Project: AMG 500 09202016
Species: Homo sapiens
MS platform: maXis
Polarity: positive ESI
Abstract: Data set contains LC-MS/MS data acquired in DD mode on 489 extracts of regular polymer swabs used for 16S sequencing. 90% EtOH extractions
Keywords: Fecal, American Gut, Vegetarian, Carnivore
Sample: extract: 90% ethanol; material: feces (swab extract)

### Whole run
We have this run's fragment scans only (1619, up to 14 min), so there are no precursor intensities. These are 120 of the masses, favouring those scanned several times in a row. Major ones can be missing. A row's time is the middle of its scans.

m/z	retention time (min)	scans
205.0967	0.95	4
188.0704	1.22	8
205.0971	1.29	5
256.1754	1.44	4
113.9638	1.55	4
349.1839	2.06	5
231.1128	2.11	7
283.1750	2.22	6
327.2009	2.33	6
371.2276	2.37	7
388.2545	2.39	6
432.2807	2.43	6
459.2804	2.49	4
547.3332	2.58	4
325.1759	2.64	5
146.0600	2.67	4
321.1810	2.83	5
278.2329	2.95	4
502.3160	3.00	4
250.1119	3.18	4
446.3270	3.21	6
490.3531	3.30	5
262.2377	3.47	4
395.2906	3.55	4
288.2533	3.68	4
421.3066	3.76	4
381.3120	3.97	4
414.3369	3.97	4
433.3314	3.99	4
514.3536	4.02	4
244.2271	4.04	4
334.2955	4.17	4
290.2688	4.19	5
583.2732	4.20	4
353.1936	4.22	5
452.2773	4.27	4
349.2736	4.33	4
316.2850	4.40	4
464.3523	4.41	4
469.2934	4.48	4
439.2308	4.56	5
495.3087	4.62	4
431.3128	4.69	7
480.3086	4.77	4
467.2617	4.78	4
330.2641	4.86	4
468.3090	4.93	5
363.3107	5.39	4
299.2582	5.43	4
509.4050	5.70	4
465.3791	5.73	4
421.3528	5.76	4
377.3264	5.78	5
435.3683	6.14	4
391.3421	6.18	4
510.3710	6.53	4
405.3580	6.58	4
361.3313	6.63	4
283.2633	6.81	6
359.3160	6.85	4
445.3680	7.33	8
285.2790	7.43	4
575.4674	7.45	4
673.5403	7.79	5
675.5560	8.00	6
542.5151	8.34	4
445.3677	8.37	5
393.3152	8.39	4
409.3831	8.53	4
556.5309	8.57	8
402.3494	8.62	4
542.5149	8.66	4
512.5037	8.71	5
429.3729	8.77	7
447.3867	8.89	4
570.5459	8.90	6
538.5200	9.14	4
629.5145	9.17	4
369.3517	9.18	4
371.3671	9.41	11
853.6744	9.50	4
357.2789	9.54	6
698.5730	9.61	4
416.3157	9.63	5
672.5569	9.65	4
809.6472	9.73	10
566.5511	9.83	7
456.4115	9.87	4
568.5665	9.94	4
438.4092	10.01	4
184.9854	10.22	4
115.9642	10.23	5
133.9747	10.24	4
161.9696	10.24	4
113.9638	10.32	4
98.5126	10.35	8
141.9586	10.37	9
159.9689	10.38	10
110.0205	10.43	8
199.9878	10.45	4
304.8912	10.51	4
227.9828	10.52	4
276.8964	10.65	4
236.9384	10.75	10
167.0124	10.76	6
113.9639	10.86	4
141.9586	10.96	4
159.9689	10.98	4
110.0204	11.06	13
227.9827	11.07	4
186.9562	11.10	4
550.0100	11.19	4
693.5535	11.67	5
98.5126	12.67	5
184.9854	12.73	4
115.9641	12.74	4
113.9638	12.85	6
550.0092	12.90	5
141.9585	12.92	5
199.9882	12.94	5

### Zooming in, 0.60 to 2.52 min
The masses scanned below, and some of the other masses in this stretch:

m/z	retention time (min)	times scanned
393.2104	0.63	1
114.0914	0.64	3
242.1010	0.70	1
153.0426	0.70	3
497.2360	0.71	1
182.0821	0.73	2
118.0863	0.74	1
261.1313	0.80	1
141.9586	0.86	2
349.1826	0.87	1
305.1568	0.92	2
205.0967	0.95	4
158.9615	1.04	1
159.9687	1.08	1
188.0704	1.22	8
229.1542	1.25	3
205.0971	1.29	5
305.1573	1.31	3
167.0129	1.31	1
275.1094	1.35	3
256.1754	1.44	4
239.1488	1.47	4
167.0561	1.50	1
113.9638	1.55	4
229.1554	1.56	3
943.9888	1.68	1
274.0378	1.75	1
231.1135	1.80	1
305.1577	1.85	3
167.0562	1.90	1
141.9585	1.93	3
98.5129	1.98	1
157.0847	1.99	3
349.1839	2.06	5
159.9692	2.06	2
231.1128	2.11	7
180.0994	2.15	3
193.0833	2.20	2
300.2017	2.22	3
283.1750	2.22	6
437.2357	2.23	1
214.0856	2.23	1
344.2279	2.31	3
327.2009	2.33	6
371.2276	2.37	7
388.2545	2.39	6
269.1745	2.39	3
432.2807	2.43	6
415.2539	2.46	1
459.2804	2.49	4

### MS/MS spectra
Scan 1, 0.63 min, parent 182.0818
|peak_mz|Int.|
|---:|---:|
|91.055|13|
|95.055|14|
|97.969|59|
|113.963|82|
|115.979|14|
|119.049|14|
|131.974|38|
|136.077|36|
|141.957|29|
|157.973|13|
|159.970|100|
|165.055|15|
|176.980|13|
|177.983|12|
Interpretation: Best ion formula, uncertain: C9H12NO3+. Some main peaks are unassigned, so the spectrum may be mixed.

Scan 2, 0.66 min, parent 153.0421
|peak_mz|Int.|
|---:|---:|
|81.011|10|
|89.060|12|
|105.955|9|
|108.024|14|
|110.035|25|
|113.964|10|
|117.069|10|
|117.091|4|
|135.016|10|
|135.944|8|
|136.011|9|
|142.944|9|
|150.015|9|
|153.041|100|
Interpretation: Fragments with one fitting formula: 110.035 C4H4N3O+. No confident formula. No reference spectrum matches.

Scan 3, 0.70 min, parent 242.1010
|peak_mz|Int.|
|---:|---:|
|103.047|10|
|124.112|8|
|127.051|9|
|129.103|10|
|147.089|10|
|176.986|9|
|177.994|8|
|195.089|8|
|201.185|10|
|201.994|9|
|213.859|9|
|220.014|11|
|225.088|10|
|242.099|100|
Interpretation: Best ion formula, uncertain: C9H17NNaO5+. Another ion of the same compound would help confirm this.

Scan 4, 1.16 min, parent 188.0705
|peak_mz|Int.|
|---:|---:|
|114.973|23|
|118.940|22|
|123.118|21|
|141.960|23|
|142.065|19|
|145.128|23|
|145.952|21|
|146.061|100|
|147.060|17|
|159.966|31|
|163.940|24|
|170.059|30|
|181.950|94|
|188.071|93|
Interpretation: Ion formula C11H10NO2+; adduct and structure open. Some main peaks are unassigned, so the spectrum may be mixed.

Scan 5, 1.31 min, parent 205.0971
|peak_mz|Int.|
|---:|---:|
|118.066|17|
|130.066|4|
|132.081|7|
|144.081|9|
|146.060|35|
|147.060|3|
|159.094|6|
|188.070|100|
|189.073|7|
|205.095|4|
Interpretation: Level 2: Tryptophan | C11H12N2O2 | [M+H]+ | NC(Cc1c[nH]c2ccccc12)C(=O)O The isomer O=C(O)CNCc1c[nH]c2ccccc12 fits about as well. (Organoheterocyclic compounds / Indoles and derivatives).
Peaks: 205.095 C11H13N2O2+ precursor | 188.070 C11H10NO2+ loss of NH3 | 146.060 C9H8NO+ loss of C2H5NO | 144.081 C10H10N+ loss of CH3NO2 | 132.081 C9H10N+ loss of C2H3NO2 | 130.066 C9H8N+ loss of C2H5NO2 | 118.066 C8H8N+ loss of C3H5NO2

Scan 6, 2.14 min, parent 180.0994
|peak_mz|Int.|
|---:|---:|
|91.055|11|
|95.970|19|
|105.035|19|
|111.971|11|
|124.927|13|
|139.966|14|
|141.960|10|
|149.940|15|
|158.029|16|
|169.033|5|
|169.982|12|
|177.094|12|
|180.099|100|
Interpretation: Best ion formula, uncertain: C8H15NNaO2+. Another ion of the same compound would help confirm this. Some main peaks are unassigned, so the spectrum may be mixed.

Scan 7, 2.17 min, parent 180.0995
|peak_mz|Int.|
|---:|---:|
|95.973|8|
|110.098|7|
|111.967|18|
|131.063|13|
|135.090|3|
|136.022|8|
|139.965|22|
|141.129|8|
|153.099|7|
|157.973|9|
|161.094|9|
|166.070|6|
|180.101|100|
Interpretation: Best ion formula, uncertain: C8H15NNaO2+. Another ion of the same compound would help confirm this.

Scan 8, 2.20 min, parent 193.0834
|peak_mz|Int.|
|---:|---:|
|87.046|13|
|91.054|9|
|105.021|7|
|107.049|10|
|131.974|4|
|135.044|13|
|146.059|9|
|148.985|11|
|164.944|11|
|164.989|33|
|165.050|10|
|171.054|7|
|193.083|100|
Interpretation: No confident formula. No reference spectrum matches.

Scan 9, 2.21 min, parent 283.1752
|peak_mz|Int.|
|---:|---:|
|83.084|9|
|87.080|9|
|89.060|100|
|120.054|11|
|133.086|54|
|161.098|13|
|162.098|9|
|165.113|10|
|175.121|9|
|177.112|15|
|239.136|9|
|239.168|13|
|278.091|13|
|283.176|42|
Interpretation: [M+H]+ of C12H26O7; best candidate, uncertain: Hexaethylene glycol, OCCOCCOCCOCCOCCOCCO. (p = 0.58).
Peaks: 283.176 C12H27O7+ precursor | 177.112 C8H17O4+ loss of C4H10O3 | 165.113 C7H17O4+ loss of C5H10O3 | 133.086 C6H13O3+ loss of C6H14O4 | 89.060 C4H9O2+ loss of C8H18O5 | 87.080 C5H11O+ loss of C7H16O6
Possible structures for C12H26O7 [M+H]+ (probability): Hexaethylene glycol, OCCOCCOCCOCCOCCOCCO 0.58 | not listed 0.42

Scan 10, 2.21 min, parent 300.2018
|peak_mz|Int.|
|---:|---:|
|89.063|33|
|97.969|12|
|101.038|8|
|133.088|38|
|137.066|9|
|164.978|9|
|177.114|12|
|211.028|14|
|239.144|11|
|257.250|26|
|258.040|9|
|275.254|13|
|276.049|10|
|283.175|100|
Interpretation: Elutes with scan 9, and together they fit one molecule, C12H26O7, as [M+H]+ there and [M+NH4]+ here. So this ion is probably C12H30NO7+.
Peaks: 283.175 C12H27O7+ loss of NH3 | 133.088 C9H11N+•

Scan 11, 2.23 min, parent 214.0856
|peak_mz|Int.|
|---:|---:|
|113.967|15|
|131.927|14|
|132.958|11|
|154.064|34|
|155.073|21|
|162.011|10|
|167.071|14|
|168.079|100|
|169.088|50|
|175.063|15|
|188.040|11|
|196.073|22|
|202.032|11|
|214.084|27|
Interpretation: Best ion formula, uncertain: C13H12NO2+. This spectrum alone may not be enough to confirm it.

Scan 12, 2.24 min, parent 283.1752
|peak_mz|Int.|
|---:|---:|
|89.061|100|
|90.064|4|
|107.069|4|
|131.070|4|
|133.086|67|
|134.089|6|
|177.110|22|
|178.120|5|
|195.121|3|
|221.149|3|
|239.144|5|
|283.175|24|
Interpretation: [M+H]+ of C12H26O7; best candidate, uncertain: Hexaethylene glycol, OCCOCCOCCOCCOCCOCCO. This scan alone may not settle the call. (p = 0.54).
Peaks: 283.175 C12H27O7+ precursor | 133.086 C6H13O3+ loss of C6H14O4 | 89.061 C4H9O2+ loss of C8H18O5
Possible structures for C12H26O7 [M+H]+ (probability): Hexaethylene glycol, OCCOCCOCCOCCOCCOCCO 0.54 | not listed 0.46

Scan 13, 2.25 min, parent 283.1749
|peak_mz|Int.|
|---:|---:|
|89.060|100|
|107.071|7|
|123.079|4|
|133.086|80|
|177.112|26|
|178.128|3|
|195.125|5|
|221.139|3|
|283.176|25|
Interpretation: [M+H]+ of C12H26O7, probably Hexaethylene glycol, OCCOCCOCCOCCOCCOCCO. (p = 0.81). Class: Organooxygen compounds.
Peaks: 283.176 C12H27O7+ precursor | 177.112 C8H17O4+ loss of C4H10O3 | 133.086 C6H13O3+ loss of C6H14O4 | 107.071 C4H11O3+ loss of C8H16O4 | 89.060 C4H9O2+ loss of C8H18O5
Possible structures for C12H26O7 [M+H]+ (probability): Hexaethylene glycol, OCCOCCOCCOCCOCCOCCO 0.81 | not listed 0.19

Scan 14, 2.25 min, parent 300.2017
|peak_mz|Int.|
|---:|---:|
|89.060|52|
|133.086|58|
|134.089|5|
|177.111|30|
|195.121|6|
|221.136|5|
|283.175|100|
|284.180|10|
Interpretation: Appears at about the same time as scan 13, and together they fit one molecule, C12H26O7, as [M+H]+ there and [M+NH4]+ here. [M+NH4]+ of C12H26O7; best candidate, uncertain: Hexaethylene glycol, OCCOCCOCCOCCOCCOCCO. This scan alone may not settle the call. (p = 0.54).
Peaks: 283.175 C12H27O7+ loss of NH3 | 133.086 C6H13O3+ | 89.060 C4H9O2+
Possible structures for C12H26O7 [M+NH4]+ (probability): Hexaethylene glycol, OCCOCCOCCOCCOCCOCCO 0.54 | not listed 0.46

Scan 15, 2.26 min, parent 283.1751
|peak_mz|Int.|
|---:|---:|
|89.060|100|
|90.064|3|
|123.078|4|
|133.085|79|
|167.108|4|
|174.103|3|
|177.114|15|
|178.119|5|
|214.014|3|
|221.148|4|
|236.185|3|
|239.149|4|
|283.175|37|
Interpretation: [M+H]+ of C12H26O7; best candidate, uncertain: Hexaethylene glycol, OCCOCCOCCOCCOCCOCCO. This scan alone may not settle the call. (p = 0.54).
Peaks: 283.175 C12H27O7+ precursor | 239.149 C10H23O6+ loss of C2H4O | 133.085 C6H13O3+ loss of C6H14O4 | 89.060 C4H9O2+ loss of C8H18O5
Possible structures for C12H26O7 [M+H]+ (probability): Hexaethylene glycol, OCCOCCOCCOCCOCCOCCO 0.54 | not listed 0.46

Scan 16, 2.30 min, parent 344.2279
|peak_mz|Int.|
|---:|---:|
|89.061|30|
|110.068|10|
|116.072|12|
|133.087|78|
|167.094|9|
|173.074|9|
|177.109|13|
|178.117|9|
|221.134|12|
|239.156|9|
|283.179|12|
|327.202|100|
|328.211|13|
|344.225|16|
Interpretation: [M+NH4]+ of C14H30O8; best candidate, uncertain: heptaethylene glycol, OCCOCCOCCOCCOCCOCCOCCO. (p = 0.58).
Peaks: 344.225 C14H34NO8+ precursor | 327.202 C14H31O8+ loss of NH3 | 133.087 C6H13O3+
Possible structures for C14H30O8 [M+NH4]+ (probability): heptaethylene glycol, OCCOCCOCCOCCOCCOCCOCCO 0.58 | not listed 0.42

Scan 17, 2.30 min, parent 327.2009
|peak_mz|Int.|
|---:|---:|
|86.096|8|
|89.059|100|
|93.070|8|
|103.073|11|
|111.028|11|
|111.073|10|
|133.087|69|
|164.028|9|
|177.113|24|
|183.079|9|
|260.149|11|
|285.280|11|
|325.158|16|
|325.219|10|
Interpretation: Appears at about the same time as scan 16, and the two masses fit one molecule, C14H30O8, as [M+NH4]+ there and [M+H]+ here. [M+H]+ of C14H30O8; best candidate, uncertain: heptaethylene glycol, OCCOCCOCCOCCOCCOCCOCCO. (p = 0.58).
Peaks: 177.113 C8H17O4+ loss of C6H14O4 | 133.087 C6H13O3+ loss of C8H18O5 | 93.070 C7H9+ | 89.059 C4H9O2+
Possible structures for C14H30O8 [M+H]+ (probability): heptaethylene glycol, OCCOCCOCCOCCOCCOCCOCCO 0.58 | not listed 0.42

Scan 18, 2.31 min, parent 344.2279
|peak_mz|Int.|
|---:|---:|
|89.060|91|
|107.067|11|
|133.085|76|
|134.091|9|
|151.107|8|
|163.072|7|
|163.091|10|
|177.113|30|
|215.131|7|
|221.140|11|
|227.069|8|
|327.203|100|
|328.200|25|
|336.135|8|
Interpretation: Ion formula C14H34NO8+; adduct and structure open. This scan alone may not settle the call.

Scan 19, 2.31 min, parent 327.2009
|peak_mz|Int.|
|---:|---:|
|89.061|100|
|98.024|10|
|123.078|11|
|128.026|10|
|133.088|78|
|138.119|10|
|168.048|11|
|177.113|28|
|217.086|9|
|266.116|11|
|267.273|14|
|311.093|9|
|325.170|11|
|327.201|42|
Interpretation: Appears at about the same time as scan 16, and together they fit one molecule, C14H30O8, as [M+NH4]+ there and [M+H]+ here. That would make the ion C14H31O8+.

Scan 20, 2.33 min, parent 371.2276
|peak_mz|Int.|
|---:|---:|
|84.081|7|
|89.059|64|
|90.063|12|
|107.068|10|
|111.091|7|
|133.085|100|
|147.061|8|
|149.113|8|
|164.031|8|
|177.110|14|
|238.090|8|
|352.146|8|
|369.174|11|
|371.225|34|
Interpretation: Ion formula C16H35O9+; adduct and structure open. This scan alone may not settle the call. (p = 0.92).
Peaks: 371.225 C16H35O9+ precursor | 133.085 C6H13O3+ | 89.059 C4H9O2+

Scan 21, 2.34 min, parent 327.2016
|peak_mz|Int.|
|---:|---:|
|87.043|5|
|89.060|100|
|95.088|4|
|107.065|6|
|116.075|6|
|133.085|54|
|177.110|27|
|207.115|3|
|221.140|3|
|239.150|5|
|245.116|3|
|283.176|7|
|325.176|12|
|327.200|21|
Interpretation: Elutes with scan 16, and the two masses fit one molecule, C14H30O8, as [M+NH4]+ there and [M+H]+ here. Best structure, with high confidence: heptaethylene glycol, OCCOCCOCCOCCOCCOCCOCCO (C14H30O8, [M+H]+). (p = 0.93). Class: Organooxygen compounds. This scan alone may not settle the call.
Peaks: 327.200 C14H31O8+ precursor | 133.085 C6H13O3+ loss of C8H18O5 | 89.060 C4H9O2+
Possible structures for C14H30O8 [M+H]+ (probability): heptaethylene glycol, OCCOCCOCCOCCOCCOCCOCCO 0.93 | not listed 0.07

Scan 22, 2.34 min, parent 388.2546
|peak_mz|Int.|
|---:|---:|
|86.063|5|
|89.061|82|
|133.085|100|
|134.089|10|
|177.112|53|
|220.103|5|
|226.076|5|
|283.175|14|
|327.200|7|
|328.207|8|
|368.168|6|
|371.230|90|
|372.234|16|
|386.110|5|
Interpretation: Best ion formula, uncertain: C16H38NO9+. This scan alone may not settle the call.

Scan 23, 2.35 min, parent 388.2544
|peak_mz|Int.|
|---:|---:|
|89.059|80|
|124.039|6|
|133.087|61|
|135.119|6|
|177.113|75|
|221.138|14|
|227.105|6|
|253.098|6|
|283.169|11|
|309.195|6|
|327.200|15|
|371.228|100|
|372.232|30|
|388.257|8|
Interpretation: [M+NH4]+ of C16H34O9, probably Octaethylene glycol, OCCOCCOCCOCCOCCOCCOCCOCCO. This scan alone may not settle the call. (p = 0.79).
Peaks: 388.257 C16H38NO9+ precursor | 371.228 C16H35O9+ loss of NH3 | 327.200 C14H31O8+ loss of C2H7NO | 177.113 C8H17O4+ | 133.087 C6H13O3+ | 89.059 C4H9O2+
Possible structures for C16H34O9 [M+NH4]+ (probability): Octaethylene glycol, OCCOCCOCCOCCOCCOCCOCCOCCO 0.79 | not listed 0.21

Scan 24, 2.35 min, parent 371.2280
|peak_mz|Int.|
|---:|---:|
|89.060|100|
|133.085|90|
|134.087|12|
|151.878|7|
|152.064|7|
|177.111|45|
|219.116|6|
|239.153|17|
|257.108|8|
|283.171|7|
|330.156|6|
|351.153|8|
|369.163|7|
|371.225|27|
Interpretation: Elutes with scan 23, and together they fit one molecule, C16H34O9, as [M+NH4]+ there and [M+H]+ here. That would make the ion C16H35O9+.

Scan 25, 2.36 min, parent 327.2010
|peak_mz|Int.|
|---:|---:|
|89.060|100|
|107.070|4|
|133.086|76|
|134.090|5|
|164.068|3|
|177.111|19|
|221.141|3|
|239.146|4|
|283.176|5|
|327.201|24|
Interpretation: Appears at about the same time as scan 16, and the two masses fit one molecule, C14H30O8, as [M+NH4]+ there and [M+H]+ here. Best structure, with high confidence: heptaethylene glycol, OCCOCCOCCOCCOCCOCCOCCO (C14H30O8, [M+H]+). This scan alone may not settle the call. (p = 0.93).
Peaks: 327.201 C14H31O8+ precursor | 283.176 C12H27O7+ loss of C2H4O | 177.111 C8H17O4+ loss of C6H14O4 | 133.086 C6H13O3+ loss of C8H18O5 | 107.070 C4H11O3+ | 89.060 C4H9O2+
Possible structures for C14H30O8 [M+H]+ (probability): heptaethylene glycol, OCCOCCOCCOCCOCCOCCOCCO 0.93 | not listed 0.07

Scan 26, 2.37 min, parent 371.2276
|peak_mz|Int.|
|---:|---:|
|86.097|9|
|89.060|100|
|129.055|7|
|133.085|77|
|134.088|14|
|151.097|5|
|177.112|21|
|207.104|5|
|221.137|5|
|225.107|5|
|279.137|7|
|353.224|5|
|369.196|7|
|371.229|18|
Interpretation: Appears at about the same time as scan 23, and the two masses fit one molecule, C16H34O9, as [M+NH4]+ there and [M+H]+ here. [M+H]+ of C16H34O9, probably Octaethylene glycol, OCCOCCOCCOCCOCCOCCOCCOCCO. (p = 0.85). Class: Organooxygen compounds.
Peaks: 371.229 C16H35O9+ precursor | 177.112 C8H17O4+ loss of C8H18O5 | 151.097 C6H15O4+ | 133.085 C6H13O3+ | 129.055 C6H9O3+ | 89.060 C4H9O2+
Possible structures for C16H34O9 [M+H]+ (probability): Octaethylene glycol, OCCOCCOCCOCCOCCOCCOCCOCCO 0.85 | not listed 0.15

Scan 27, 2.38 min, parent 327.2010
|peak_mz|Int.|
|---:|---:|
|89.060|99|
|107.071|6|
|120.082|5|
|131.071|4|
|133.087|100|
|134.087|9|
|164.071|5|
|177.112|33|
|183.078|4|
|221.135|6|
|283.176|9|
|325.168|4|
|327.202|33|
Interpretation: Appears at about the same time as scan 16, and together they fit one molecule, C14H30O8, as [M+NH4]+ there and [M+H]+ here. So this ion is probably C14H31O8+.
Peaks: 327.202 C14H31O8+ precursor | 177.112 C8H17O4+ loss of C6H14O4 | 107.071 C4H11O3+ | 89.060 C4H9O2+

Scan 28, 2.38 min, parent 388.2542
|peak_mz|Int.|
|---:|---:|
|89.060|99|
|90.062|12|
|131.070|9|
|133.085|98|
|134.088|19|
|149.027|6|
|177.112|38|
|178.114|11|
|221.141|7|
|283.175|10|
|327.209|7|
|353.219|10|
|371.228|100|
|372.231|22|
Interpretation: [M+NH4]+ of C16H34O9, probably Octaethylene glycol, OCCOCCOCCOCCOCCOCCOCCOCCO. (p = 0.87). Class: Organooxygen compounds.
Peaks: 371.228 C16H35O9+ loss of NH3 | 283.175 C12H27O7+ loss of C4H11NO2 | 177.112 C8H17O4+ | 133.085 C6H13O3+ | 131.070 C6H11O3+ | 89.060 C4H9O2+
Possible structures for C16H34O9 [M+NH4]+ (probability): Octaethylene glycol, OCCOCCOCCOCCOCCOCCOCCOCCO 0.87 | not listed 0.13

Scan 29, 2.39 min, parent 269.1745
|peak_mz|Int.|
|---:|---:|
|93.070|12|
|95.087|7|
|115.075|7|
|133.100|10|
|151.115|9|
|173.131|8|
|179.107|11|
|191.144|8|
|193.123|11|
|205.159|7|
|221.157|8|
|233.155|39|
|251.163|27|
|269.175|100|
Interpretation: Ion formula C15H25O4+; adduct and structure open.

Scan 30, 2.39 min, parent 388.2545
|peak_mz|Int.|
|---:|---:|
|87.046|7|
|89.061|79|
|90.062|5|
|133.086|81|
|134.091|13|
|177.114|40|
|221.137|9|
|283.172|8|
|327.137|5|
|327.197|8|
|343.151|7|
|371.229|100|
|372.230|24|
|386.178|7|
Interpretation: Best ion formula, uncertain: C16H38NO9+. This scan alone may not settle the call.

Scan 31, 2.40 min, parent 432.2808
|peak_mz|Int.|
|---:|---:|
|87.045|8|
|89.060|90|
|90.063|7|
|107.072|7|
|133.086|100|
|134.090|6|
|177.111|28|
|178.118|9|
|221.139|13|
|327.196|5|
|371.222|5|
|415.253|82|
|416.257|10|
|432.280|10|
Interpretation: [M+NH4]+ of C18H38O10, probably Nonaethylene glycol, OCCOCCOCCOCCOCCOCCOCCOCCOCCO. (p = 0.85).
Peaks: 432.280 C18H42NO10+ precursor | 415.253 C18H39O10+ loss of NH3 | 133.086 C6H13O3+ | 89.060 C4H9O2+ | 87.045 C4H7O2+
Possible structures for C18H38O10 [M+NH4]+ (probability): Nonaethylene glycol, OCCOCCOCCOCCOCCOCCOCCOCCOCCO 0.85 | not listed 0.15

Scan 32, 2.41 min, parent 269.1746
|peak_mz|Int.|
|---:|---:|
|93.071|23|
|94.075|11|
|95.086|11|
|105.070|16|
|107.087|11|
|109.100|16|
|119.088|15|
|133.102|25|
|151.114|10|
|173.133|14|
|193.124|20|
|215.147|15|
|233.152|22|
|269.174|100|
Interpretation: Best ion formula, uncertain: C15H25O4+.

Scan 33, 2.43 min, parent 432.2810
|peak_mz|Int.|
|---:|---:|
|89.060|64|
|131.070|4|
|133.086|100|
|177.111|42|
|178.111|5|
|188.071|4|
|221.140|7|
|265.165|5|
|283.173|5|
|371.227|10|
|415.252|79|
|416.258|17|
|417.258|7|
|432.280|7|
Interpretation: [M+NH4]+ of C18H38O10, probably Nonaethylene glycol, OCCOCCOCCOCCOCCOCCOCCOCCOCCO. (p = 0.84). Class: Organooxygen compounds.
Peaks: 432.280 C18H42NO10+ precursor | 371.227 C16H35O9+ loss of C2H7NO | 133.086 C6H13O3+ | 89.060 C4H9O2+
Possible structures for C18H38O10 [M+NH4]+ (probability): Nonaethylene glycol, OCCOCCOCCOCCOCCOCCOCCOCCOCCO 0.84 | not listed 0.16

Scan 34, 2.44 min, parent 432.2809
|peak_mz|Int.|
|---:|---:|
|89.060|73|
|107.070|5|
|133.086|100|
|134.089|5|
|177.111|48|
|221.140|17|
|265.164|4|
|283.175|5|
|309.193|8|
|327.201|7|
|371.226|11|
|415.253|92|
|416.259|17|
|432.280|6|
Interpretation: [M+NH4]+ of C18H38O10, probably Nonaethylene glycol, OCCOCCOCCOCCOCCOCCOCCOCCOCCO. (p = 0.85).
Peaks: 432.280 C18H42NO10+ precursor | 415.253 C18H39O10+ loss of NH3 | 371.226 C16H35O9+ loss of C2H7NO | 327.201 C14H31O8+ loss of C4H11NO2 | 283.175 C12H27O7+ loss of C6H15NO3 | 177.111 C8H17O4+ | 133.086 C6H13O3+ | 107.070 C4H11O3+ | 89.060 C4H9O2+
Possible structures for C18H38O10 [M+NH4]+ (probability): Nonaethylene glycol, OCCOCCOCCOCCOCCOCCOCCOCCOCCO 0.85 | not listed 0.15

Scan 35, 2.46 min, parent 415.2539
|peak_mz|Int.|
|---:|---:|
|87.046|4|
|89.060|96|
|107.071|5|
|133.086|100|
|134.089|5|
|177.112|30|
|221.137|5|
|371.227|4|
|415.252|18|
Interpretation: Appears at about the same time as scan 31, and together they fit one molecule, C18H38O10, as [M+NH4]+ there and [M+H]+ here. Putatively Nonaethylene glycol (C18H38O10, [M+H]+): C(CO)OCCOCCOCCOCCOCCOCCOCCOCCO.
Peaks: 415.252 C18H39O10+ precursor | 371.227 C16H35O9+ loss of C2H4O | 177.112 C8H17O4+ | 133.086 C6H13O3+ | 107.071 C4H11O3+ | 89.060 C4H9O2+

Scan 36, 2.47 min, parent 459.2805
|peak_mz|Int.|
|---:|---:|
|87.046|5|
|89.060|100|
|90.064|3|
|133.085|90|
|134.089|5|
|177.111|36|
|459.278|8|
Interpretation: [M+H]+ of C20H42O11, probably decaethylene glycol, OCCOCCOCCOCCOCCOCCOCCOCCOCCOCCO. (p = 0.89).
Peaks: 459.278 C20H43O11+ precursor | 177.111 C8H17O4+ | 133.085 C6H13O3+ | 89.060 C4H9O2+
Possible structures for C20H42O11 [M+H]+ (probability): decaethylene glycol, OCCOCCOCCOCCOCCOCCOCCOCCOCCOCCO 0.89 | not listed 0.11

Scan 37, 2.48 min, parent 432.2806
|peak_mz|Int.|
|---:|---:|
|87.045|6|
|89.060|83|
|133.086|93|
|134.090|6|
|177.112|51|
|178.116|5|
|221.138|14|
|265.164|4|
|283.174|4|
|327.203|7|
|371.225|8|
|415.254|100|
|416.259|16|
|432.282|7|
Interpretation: [M+NH4]+ of C18H38O10, probably Nonaethylene glycol, OCCOCCOCCOCCOCCOCCOCCOCCOCCO. (p = 0.86). Class: Organooxygen compounds.
Peaks: 432.282 C18H42NO10+ precursor | 415.254 C18H39O10+ loss of NH3 | 221.138 C10H21O5+ | 177.112 C8H17O4+ | 133.086 C6H13O3+ | 89.060 C4H9O2+ | 87.045 C4H7O2+
Possible structures for C18H38O10 [M+NH4]+ (probability): Nonaethylene glycol, OCCOCCOCCOCCOCCOCCOCCOCCOCCO 0.86 | not listed 0.14

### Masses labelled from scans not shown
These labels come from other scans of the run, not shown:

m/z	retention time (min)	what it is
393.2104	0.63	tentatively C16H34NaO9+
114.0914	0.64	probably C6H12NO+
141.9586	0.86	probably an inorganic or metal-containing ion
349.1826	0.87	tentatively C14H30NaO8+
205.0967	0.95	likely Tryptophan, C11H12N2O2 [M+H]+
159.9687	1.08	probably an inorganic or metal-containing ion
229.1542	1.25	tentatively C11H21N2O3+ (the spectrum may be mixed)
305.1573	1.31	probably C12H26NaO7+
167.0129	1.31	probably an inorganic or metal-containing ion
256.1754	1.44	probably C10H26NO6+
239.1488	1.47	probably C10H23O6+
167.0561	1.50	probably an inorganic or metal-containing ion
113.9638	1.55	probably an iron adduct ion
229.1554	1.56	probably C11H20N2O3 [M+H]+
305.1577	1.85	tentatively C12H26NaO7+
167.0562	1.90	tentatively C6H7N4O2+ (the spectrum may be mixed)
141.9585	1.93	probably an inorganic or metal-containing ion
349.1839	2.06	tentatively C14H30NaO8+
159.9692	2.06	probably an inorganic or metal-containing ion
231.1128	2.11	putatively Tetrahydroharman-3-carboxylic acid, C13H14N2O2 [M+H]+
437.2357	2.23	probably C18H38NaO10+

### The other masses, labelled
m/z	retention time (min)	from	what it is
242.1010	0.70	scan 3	tentatively C9H17NNaO5+
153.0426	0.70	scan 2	unknown
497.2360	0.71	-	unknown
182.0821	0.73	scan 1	tentatively C9H12NO3+ (the spectrum may be mixed)
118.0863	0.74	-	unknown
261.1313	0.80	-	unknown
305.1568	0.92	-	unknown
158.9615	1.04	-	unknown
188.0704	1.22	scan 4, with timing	probably [M+H-NH3]+ of the molecule that gives 205.0971 (putatively Tryptophan or an isomer)
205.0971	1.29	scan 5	putatively Tryptophan or an isomer, C11H12N2O2 [M+H]+
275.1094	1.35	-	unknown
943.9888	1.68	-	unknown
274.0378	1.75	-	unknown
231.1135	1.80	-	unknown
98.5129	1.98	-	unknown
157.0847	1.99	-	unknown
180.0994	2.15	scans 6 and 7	tentatively C8H15NNaO2+ (the spectrum may be mixed)
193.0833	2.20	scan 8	unknown
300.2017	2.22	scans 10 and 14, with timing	probably [M+NH4]+ of the molecule that gives 283.1750 (likely Hexaethylene glycol), usually a lab contaminant
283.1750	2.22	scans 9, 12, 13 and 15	likely Hexaethylene glycol, C12H26O7 [M+H]+, usually a lab contaminant
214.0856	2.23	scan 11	tentatively C13H12NO2+
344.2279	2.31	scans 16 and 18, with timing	probably [M+NH4]+ of the molecule that gives 327.2009 (likely heptaethylene glycol), usually a lab contaminant
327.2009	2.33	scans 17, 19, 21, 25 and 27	likely heptaethylene glycol, C14H30O8 [M+H]+, usually a lab contaminant
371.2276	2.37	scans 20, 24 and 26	likely Octaethylene glycol, C16H34O9 [M+H]+, usually a lab contaminant
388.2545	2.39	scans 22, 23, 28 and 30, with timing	probably [M+NH4]+ of the molecule that gives 371.2276 (likely Octaethylene glycol), usually a lab contaminant
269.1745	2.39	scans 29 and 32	probably C15H25O4+
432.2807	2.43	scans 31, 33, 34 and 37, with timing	probably [M+NH4]+ of the molecule that gives 415.2539 (putatively Nonaethylene glycol), usually a lab contaminant
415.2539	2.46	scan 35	putatively Nonaethylene glycol, C18H38O10 [M+H]+, usually a lab contaminant
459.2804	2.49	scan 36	likely decaethylene glycol, C20H42O11 [M+H]+, usually a lab contaminant

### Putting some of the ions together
- At 1.29 min, 2 masses probably come from one molecule, putatively Tryptophan or an isomer (C11H12N2O2): 205.0971 [M+H]+ and 188.0704 [M+H-NH3]+.
- At 2.22 min, 2 masses probably come from one molecule, likely Hexaethylene glycol (C12H26O7), usually a lab contaminant: 283.1750 [M+H]+ and 300.2017 [M+NH4]+.
- At 2.33 min, 2 masses probably come from one molecule, likely heptaethylene glycol (C14H30O8), usually a lab contaminant: 327.2009 [M+H]+ and 344.2279 [M+NH4]+.
- At 2.37 min, 2 masses probably come from one molecule, likely Octaethylene glycol (C16H34O9), usually a lab contaminant: 371.2276 [M+H]+ and 388.2545 [M+NH4]+.
- At 2.46 min, 2 masses probably come from one molecule, putatively Nonaethylene glycol (C18H38O10), usually a lab contaminant: 415.2539 [M+H]+ and 432.2807 [M+NH4]+.